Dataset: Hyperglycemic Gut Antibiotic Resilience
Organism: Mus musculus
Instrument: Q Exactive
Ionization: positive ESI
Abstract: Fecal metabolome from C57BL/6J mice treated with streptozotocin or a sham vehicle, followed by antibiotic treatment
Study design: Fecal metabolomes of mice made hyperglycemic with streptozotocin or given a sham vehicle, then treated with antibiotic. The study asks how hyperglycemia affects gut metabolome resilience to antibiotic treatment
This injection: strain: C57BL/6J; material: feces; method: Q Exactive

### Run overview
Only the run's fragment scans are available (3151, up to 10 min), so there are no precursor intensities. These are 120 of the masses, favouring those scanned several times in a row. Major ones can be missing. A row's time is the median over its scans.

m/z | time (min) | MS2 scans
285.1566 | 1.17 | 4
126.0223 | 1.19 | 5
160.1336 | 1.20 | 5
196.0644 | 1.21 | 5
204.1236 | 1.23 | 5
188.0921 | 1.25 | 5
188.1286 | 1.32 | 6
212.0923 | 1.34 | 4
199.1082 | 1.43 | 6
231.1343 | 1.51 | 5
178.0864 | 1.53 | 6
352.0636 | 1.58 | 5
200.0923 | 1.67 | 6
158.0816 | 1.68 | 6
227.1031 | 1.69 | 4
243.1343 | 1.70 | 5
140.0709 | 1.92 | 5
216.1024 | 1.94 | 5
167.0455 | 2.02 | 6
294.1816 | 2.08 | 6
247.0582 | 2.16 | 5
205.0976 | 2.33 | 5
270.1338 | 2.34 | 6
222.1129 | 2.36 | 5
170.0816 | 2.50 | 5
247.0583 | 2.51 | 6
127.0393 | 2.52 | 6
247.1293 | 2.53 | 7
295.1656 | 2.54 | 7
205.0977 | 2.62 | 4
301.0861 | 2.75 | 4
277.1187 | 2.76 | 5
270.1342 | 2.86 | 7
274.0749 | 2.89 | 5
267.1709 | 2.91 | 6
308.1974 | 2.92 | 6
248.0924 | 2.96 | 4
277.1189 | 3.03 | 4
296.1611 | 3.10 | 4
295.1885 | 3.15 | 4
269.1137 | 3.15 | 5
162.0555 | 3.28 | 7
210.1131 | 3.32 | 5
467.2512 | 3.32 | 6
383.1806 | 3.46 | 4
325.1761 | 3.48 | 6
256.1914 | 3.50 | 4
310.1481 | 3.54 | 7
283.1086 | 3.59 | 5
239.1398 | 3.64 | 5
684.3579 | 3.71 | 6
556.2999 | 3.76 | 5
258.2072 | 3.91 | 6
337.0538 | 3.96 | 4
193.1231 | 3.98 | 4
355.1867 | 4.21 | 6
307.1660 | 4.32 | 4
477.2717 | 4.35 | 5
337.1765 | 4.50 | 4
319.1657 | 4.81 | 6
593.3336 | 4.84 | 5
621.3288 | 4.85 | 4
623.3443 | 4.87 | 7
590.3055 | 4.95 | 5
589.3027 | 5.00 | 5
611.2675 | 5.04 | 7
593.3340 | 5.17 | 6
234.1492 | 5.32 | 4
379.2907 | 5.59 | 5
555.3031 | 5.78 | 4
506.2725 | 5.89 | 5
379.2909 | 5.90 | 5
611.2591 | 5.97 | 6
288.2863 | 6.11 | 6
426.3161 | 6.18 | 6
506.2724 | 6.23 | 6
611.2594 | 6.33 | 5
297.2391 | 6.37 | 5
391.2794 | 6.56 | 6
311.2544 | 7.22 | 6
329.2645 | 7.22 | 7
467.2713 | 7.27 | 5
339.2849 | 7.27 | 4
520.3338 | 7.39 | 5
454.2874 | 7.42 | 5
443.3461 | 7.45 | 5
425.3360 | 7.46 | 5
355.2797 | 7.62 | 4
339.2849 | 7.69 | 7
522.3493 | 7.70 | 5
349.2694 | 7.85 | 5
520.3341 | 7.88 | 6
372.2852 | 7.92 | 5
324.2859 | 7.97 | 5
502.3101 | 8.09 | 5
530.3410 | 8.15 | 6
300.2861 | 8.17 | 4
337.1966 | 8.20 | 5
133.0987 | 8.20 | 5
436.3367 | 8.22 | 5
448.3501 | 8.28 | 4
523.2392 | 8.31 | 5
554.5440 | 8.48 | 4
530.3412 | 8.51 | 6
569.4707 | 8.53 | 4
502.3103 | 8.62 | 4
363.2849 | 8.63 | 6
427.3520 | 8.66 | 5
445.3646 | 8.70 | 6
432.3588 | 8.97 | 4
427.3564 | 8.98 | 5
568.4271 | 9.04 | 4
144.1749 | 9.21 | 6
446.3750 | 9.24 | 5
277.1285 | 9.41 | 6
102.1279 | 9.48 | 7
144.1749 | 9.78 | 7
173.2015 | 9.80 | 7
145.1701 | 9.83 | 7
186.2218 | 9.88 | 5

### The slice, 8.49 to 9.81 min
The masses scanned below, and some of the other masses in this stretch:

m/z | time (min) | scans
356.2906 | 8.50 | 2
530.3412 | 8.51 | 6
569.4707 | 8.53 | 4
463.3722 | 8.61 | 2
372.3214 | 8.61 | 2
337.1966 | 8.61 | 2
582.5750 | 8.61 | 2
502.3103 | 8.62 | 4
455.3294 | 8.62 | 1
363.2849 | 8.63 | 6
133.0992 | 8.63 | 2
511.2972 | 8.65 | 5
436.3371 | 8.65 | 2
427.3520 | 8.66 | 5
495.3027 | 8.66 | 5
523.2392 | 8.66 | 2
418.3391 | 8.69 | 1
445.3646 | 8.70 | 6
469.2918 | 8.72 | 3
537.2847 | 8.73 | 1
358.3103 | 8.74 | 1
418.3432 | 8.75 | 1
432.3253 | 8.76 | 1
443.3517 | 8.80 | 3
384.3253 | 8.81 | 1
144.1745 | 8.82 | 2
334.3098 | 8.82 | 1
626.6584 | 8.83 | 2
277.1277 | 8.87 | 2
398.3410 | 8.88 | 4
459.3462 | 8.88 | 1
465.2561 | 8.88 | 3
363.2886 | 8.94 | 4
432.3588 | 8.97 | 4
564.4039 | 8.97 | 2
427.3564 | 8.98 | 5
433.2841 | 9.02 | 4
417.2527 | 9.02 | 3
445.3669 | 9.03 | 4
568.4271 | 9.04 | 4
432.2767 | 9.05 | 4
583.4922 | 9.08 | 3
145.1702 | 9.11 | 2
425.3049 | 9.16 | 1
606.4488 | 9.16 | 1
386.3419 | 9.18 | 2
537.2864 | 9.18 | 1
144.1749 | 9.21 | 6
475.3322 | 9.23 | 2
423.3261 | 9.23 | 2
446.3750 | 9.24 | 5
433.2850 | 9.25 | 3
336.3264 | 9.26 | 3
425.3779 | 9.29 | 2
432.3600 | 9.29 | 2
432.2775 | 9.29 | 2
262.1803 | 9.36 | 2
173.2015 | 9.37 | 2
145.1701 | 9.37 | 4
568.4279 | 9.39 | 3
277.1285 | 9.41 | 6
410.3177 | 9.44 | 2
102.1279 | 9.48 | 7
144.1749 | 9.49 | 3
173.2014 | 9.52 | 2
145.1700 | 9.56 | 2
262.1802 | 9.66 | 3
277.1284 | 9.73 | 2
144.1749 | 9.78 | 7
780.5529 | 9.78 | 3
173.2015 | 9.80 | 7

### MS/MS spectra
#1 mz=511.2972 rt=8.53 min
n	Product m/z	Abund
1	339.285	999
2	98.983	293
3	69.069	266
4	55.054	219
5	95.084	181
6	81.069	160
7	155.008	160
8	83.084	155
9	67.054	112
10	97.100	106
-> By mass alone: 69.069 C5H9+, 55.054 C4H7+. Formula: undetermined. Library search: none.

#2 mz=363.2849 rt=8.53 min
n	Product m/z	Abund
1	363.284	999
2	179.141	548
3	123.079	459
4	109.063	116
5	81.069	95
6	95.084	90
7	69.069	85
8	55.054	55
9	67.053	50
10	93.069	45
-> By mass alone: 69.069 C5H9+, 55.054 C4H7+. Formula: undetermined. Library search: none.

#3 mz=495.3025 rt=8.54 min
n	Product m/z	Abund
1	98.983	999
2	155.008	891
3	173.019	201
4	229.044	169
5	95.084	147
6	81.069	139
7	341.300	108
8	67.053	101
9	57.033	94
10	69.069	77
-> By mass alone: 69.069 C5H9+, 57.033 C3H5O+. Formula: undetermined. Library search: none.

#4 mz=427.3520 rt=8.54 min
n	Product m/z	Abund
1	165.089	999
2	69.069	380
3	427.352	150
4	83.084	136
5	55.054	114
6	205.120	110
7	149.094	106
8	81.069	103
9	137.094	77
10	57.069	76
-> By mass alone: 83.084 C6H11+, 69.069 C5H9+, 57.069 C4H9+, 55.054 C4H7+. Formula: undetermined. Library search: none.

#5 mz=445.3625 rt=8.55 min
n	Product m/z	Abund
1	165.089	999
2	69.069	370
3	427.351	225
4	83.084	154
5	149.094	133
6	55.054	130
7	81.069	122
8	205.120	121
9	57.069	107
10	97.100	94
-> Precursor loses H2O to 427.351. By mass alone: 83.084 C6H11+, 69.069 C5H9+, 57.069 C4H9+, 55.054 C4H7+. Formula: undetermined. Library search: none.

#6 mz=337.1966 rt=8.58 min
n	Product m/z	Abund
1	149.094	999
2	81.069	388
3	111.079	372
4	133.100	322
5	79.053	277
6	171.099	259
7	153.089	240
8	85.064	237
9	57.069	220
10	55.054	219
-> By mass alone: 57.069 C4H9+, 55.054 C4H7+. Formula: undetermined. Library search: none.

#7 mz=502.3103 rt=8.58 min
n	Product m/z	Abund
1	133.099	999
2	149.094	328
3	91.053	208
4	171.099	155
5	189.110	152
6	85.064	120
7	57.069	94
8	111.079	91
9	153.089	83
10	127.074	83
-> By mass alone: 57.069 C4H9+. Formula: undetermined. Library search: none.

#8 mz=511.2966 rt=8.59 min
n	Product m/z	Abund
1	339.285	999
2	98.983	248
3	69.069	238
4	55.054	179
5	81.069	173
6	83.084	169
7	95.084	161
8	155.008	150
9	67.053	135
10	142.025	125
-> By mass alone: 69.069 C5H9+, 55.054 C4H7+. Formula: undetermined. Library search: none.

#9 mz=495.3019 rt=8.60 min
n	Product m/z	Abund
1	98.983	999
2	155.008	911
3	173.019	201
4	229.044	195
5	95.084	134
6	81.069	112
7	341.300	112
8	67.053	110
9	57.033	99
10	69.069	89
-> By mass alone: 69.069 C5H9+, 57.033 C3H5O+. Formula: undetermined. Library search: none.

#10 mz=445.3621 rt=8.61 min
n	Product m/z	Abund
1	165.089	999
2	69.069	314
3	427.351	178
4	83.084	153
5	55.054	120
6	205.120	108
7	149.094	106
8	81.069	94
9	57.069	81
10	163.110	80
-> Precursor loses H2O to 427.351. By mass alone: 69.069 C5H9+, 57.069 C4H9+, 55.054 C4H7+. Formula: undetermined. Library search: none.

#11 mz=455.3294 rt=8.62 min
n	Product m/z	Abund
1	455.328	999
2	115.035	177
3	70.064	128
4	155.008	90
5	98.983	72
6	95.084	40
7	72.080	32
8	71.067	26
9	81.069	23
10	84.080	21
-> By mass alone: 72.080 C4H10N+, 70.064 C4H8N+. Formula: undetermined. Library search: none.

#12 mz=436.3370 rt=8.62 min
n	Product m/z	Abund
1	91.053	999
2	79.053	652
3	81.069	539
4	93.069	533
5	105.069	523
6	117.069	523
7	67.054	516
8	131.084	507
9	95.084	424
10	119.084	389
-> Formula: undetermined. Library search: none.

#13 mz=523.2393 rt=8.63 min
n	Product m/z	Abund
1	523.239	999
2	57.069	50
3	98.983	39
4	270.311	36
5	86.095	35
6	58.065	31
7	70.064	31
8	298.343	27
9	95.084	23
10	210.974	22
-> By mass alone: 70.064 C4H8N+, 58.065 C3H8N+, 57.069 C4H9+. Formula: undetermined. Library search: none.

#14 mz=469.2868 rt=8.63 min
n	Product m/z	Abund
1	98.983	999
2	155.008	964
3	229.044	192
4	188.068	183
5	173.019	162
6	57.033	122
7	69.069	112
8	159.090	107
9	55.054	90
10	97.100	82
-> By mass alone: 97.100 C7H13+, 69.069 C5H9+, 57.033 C3H5O+, 55.054 C4H7+. Formula: undetermined. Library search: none.

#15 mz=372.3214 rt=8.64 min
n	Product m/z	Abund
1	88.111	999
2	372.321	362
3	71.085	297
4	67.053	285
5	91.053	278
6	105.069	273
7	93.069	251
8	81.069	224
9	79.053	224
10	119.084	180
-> By mass alone: 71.085 C5H11+. Formula: undetermined. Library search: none.

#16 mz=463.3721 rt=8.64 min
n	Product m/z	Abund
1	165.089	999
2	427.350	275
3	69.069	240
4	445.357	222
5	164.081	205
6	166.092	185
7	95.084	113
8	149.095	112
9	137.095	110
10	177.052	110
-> Precursor loses 2 H2O to 427.350. By mass alone: 69.069 C5H9+. Formula: undetermined. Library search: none.

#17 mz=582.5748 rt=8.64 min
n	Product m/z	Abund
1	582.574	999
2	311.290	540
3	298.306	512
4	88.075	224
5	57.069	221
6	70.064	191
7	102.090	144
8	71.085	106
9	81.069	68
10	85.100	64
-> By mass alone: 71.085 C5H11+, 70.064 C4H8N+, 57.069 C4H9+. Formula: undetermined. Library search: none.

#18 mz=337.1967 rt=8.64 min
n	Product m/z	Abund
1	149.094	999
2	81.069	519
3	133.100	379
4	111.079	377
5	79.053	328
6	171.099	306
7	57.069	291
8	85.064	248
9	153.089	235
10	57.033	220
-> By mass alone: 57.069 C4H9+, 57.033 C3H5O+. Formula: undetermined. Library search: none.

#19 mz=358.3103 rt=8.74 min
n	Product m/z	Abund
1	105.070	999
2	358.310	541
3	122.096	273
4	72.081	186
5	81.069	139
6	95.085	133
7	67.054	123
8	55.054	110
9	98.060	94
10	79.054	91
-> Formula only (level 4): C24H39NO, [M+H]+.
Assigned peaks: 358.310 C24H40NO+ (precursor) | 122.096 C8H12N+ | 105.070 C8H9+ | 98.060 C5H8NO+ | 95.085 C7H11+ | 81.069 C6H9+ | 79.054 C6H7+ | 72.081 C4H10N+ | 67.054 C5H7+ | 55.054 C4H7+

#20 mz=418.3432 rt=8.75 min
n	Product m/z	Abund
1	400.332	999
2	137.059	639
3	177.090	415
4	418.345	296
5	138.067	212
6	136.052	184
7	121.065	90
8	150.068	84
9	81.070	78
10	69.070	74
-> Formula only (level 4): C25H43N3O2, [M+H]+.
Assigned peaks: 418.345 C25H44N3O2+ (precursor) | 400.332 C25H42N3O+ (loss of H2O) | 177.090 C11H13O2+ | 138.067 C6H8N3O+ | 137.059 C8H9O2+ | 121.065 C8H9O+ | 81.070 C6H9+ | 69.070 C5H9+

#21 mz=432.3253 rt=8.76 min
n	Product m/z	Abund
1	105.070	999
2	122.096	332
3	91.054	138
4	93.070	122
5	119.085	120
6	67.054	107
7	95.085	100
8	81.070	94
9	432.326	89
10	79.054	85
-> Ion C30H42NO+, likely [M+H]+ of C30H41NO; structure open.
Assigned peaks: 432.326 C30H42NO+ (precursor) | 122.096 C8H12N+ | 119.085 C9H11+ | 105.070 C8H9+ | 95.085 C7H11+ | 93.070 C7H9+ | 91.054 C7H7+ | 81.070 C6H9+ | 79.054 C6H7+ | 67.054 C5H7+

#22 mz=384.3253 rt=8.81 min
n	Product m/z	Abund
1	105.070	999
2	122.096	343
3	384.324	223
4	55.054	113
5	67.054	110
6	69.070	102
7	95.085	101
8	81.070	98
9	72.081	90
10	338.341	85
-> Ion C26H42NO+, likely [M+H]+ of C26H41NO; structure open. Class: Fatty Acyls.
Assigned peaks: 384.324 C26H42NO+ (precursor) | 122.096 C8H12N+ | 105.070 C8H9+ | 95.085 C7H11+ | 81.070 C6H9+ | 72.081 C4H10N+ | 69.070 C5H9+ | 67.054 C5H7+ | 55.054 C4H7+

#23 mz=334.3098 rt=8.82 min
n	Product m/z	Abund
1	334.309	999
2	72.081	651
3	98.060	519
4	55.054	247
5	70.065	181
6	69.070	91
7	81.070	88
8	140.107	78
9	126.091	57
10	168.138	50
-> The ion is C22H40NO+. Class: Pyrrolidines.
Assigned peaks: 334.309 C22H40NO+ (precursor) | 168.138 C10H18NO+ (loss of C12H22) | 140.107 C8H14NO+ (loss of C14H26) | 126.091 C7H12NO+ | 98.060 C5H8NO+ | 81.070 C6H9+ | 72.081 C4H10N+ | 70.065 C4H8N+ | 69.070 C5H9+ | 55.054 C4H7+

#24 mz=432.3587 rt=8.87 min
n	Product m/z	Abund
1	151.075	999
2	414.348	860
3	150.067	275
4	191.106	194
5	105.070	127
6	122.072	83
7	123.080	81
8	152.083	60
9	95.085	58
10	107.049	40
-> Ion C26H46N3O2+; neutral C26H45N3O2, RDBE 6; structure open.
Assigned peaks: 414.348 C26H44N3O+ (loss of H2O) | 191.106 C12H15O2+ | 151.075 C9H11O2+ | 123.080 C8H11O+ | 107.049 C7H7O+ | 105.070 C8H9+ | 95.085 C7H11+

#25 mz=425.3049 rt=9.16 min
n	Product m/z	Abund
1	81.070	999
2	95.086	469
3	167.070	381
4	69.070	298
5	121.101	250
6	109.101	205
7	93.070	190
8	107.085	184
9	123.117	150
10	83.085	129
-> Ion C28H41O3+, likely [M+H]+ of C28H40O3; structure open. Class: Prenol lipids.
Chance of each structure for C28H40O3 [M+H]+: 0.45 COC1=CC(=O)C(C)=C(CC=C(C)CCC=C(C)CCC=C(C)CCC=C(C)C)C1=O | 0.03 COC1=CC(=O)C(CC=C(C)CCC=C(C)CCC=C(C)CCC=C(C)C)=C(C)C1=O (in silico) | 0.52 not listed
Assigned peaks: 167.070 C9H11O3+ | 123.117 C9H15+ | 121.101 C9H13+ | 109.101 C8H13+ | 107.085 C8H11+ | 95.086 C7H11+ | 93.070 C7H9+ | 83.085 C6H11+ | 81.070 C6H9+ | 69.070 C5H9+

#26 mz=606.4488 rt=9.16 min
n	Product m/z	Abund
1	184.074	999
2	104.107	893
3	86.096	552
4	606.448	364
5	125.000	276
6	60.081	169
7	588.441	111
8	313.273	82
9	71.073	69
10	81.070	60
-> Fragments are those of a lysophosphatidylcholine. Mass fits LPC 24:1, C32H64NO7P, as [M+H]+. Double-bond position and branching are not determined.
Assigned peaks: 606.448 C32H65NO7P+ (precursor) | 588.441 C32H63NO6P+ (loss of H2O) | 313.273 C19H37O3+ | 184.074 C5H15NO4P+ | 125.000 C2H6O4P+ | 104.107 C5H14NO+ | 86.096 C5H12N+ | 81.070 C6H9+ | 60.081 C3H10N+

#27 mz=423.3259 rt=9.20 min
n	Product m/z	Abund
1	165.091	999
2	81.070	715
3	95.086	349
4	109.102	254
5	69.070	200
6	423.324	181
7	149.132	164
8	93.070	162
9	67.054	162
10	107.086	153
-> The ion is C29H43O2+. Class: Prenol lipids.
Assigned peaks: 423.324 C29H43O2+ (precursor) | 165.091 C10H13O2+ | 149.132 C11H17+ | 109.102 C8H13+ | 107.086 C8H11+ | 95.086 C7H11+ | 93.070 C7H9+ | 81.070 C6H9+ | 69.070 C5H9+ | 67.054 C5H7+

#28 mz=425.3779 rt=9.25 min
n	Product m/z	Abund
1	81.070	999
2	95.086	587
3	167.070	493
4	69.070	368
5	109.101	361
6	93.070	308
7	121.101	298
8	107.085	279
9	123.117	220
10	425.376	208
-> The ion is C30H49O+.
Assigned peaks: 425.376 C30H49O+ (precursor) | 123.117 C9H15+ | 121.101 C9H13+ | 109.101 C8H13+ | 107.085 C8H11+ | 95.086 C7H11+ | 93.070 C7H9+ | 81.070 C6H9+ | 69.070 C5H9+

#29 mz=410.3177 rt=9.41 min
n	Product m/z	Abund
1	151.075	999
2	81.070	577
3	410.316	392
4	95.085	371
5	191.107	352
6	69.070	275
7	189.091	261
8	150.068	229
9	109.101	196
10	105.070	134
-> Precursor ion composition C28H42O2+; no structure assigned.
Assigned peaks: 410.316 C28H42O2+ (precursor) | 191.107 C12H15O2+ | 189.091 C12H13O2+ | 151.075 C9H11O2+ | 150.068 C9H10O2+• | 109.101 C8H13+ | 105.070 C8H9+ | 95.085 C7H11+ | 81.070 C6H9+ | 69.070 C5H9+

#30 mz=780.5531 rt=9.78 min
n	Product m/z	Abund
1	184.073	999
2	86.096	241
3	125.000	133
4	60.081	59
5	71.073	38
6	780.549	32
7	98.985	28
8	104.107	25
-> Lipid: PC 36:5 (C44H78NO8P, [M+H]+).
Assigned peaks: 780.549 C44H79NO8P+ (precursor) | 184.073 C5H15NO4P+ | 125.000 C2H6O4P+ | 86.096 C5H12N+ | 60.081 C3H10N+

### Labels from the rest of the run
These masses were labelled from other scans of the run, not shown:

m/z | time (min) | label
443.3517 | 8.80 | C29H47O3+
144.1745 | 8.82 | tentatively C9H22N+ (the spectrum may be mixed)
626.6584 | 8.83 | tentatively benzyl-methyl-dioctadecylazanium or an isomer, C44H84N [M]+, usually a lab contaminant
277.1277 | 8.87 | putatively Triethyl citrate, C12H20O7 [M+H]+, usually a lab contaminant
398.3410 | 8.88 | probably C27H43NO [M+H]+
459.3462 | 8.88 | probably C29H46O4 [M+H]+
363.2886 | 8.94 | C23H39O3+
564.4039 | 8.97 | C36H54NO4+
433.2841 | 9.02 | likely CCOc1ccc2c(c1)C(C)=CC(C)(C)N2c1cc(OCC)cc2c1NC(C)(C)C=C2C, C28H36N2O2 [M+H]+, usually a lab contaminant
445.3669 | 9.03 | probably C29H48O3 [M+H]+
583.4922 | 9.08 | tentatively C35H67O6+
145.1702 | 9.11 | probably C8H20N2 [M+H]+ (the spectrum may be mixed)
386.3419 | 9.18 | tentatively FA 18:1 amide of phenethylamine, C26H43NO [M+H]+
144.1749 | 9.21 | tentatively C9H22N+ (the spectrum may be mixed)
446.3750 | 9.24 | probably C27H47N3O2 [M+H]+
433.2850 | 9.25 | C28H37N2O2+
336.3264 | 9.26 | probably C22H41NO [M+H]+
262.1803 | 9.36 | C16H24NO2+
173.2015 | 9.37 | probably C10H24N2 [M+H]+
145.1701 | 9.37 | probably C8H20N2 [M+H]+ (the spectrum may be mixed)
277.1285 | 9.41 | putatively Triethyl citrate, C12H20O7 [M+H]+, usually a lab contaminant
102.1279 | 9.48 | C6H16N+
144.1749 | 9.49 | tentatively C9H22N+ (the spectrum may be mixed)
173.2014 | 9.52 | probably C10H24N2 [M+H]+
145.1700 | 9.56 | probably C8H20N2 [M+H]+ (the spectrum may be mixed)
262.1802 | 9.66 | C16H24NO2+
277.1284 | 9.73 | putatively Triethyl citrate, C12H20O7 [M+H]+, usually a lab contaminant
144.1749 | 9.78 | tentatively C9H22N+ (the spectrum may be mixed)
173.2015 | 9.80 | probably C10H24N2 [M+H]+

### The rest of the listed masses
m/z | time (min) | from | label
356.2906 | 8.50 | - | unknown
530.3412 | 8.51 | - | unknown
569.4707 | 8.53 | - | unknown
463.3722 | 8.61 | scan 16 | unknown
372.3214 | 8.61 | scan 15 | unknown
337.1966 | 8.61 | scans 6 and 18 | unknown
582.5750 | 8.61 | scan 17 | unknown
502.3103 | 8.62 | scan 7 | unknown
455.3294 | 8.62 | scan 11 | unknown
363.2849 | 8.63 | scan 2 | unknown
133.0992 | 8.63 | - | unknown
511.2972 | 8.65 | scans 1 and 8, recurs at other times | unknown (perhaps background, or a peak's tail)
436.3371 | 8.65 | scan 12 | unknown
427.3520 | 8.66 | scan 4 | unknown
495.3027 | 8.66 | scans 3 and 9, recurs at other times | unknown (perhaps background, or a peak's tail)
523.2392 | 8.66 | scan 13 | unknown
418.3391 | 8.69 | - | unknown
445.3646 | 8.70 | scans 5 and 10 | unknown
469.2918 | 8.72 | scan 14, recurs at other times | unknown (perhaps background, or a peak's tail)
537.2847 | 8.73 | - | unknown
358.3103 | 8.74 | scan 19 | probably C24H39NO [M+H]+
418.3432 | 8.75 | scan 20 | probably C25H43N3O2 [M+H]+
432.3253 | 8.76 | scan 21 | probably C30H41NO [M+H]+
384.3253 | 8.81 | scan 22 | probably C26H41NO [M+H]+
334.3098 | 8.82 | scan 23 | C22H40NO+
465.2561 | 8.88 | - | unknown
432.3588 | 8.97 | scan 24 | C26H46N3O2+
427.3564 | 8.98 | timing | probably [M+H-H2O]+ of the molecule that gives 445.3669 (C29H48O3)
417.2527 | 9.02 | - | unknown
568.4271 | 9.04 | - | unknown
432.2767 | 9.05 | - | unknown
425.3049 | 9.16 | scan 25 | probably C28H40O3 [M+H]+
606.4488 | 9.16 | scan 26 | LPC 24:1, C32H64NO7P [M+H]+
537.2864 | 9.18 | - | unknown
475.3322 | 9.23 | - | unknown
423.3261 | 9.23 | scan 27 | C29H43O2+
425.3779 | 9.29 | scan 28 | C30H49O+
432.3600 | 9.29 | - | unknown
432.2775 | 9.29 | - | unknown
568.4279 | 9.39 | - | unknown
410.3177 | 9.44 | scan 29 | C28H42O2+
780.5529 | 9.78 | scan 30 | PC 36:5, C44H78NO8P [M+H]+

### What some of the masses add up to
- At 9.03 min, 2 masses probably come from one molecule, C29H48O3: 445.3669 [M+H]+ and 427.3564 [M+H-H2O]+.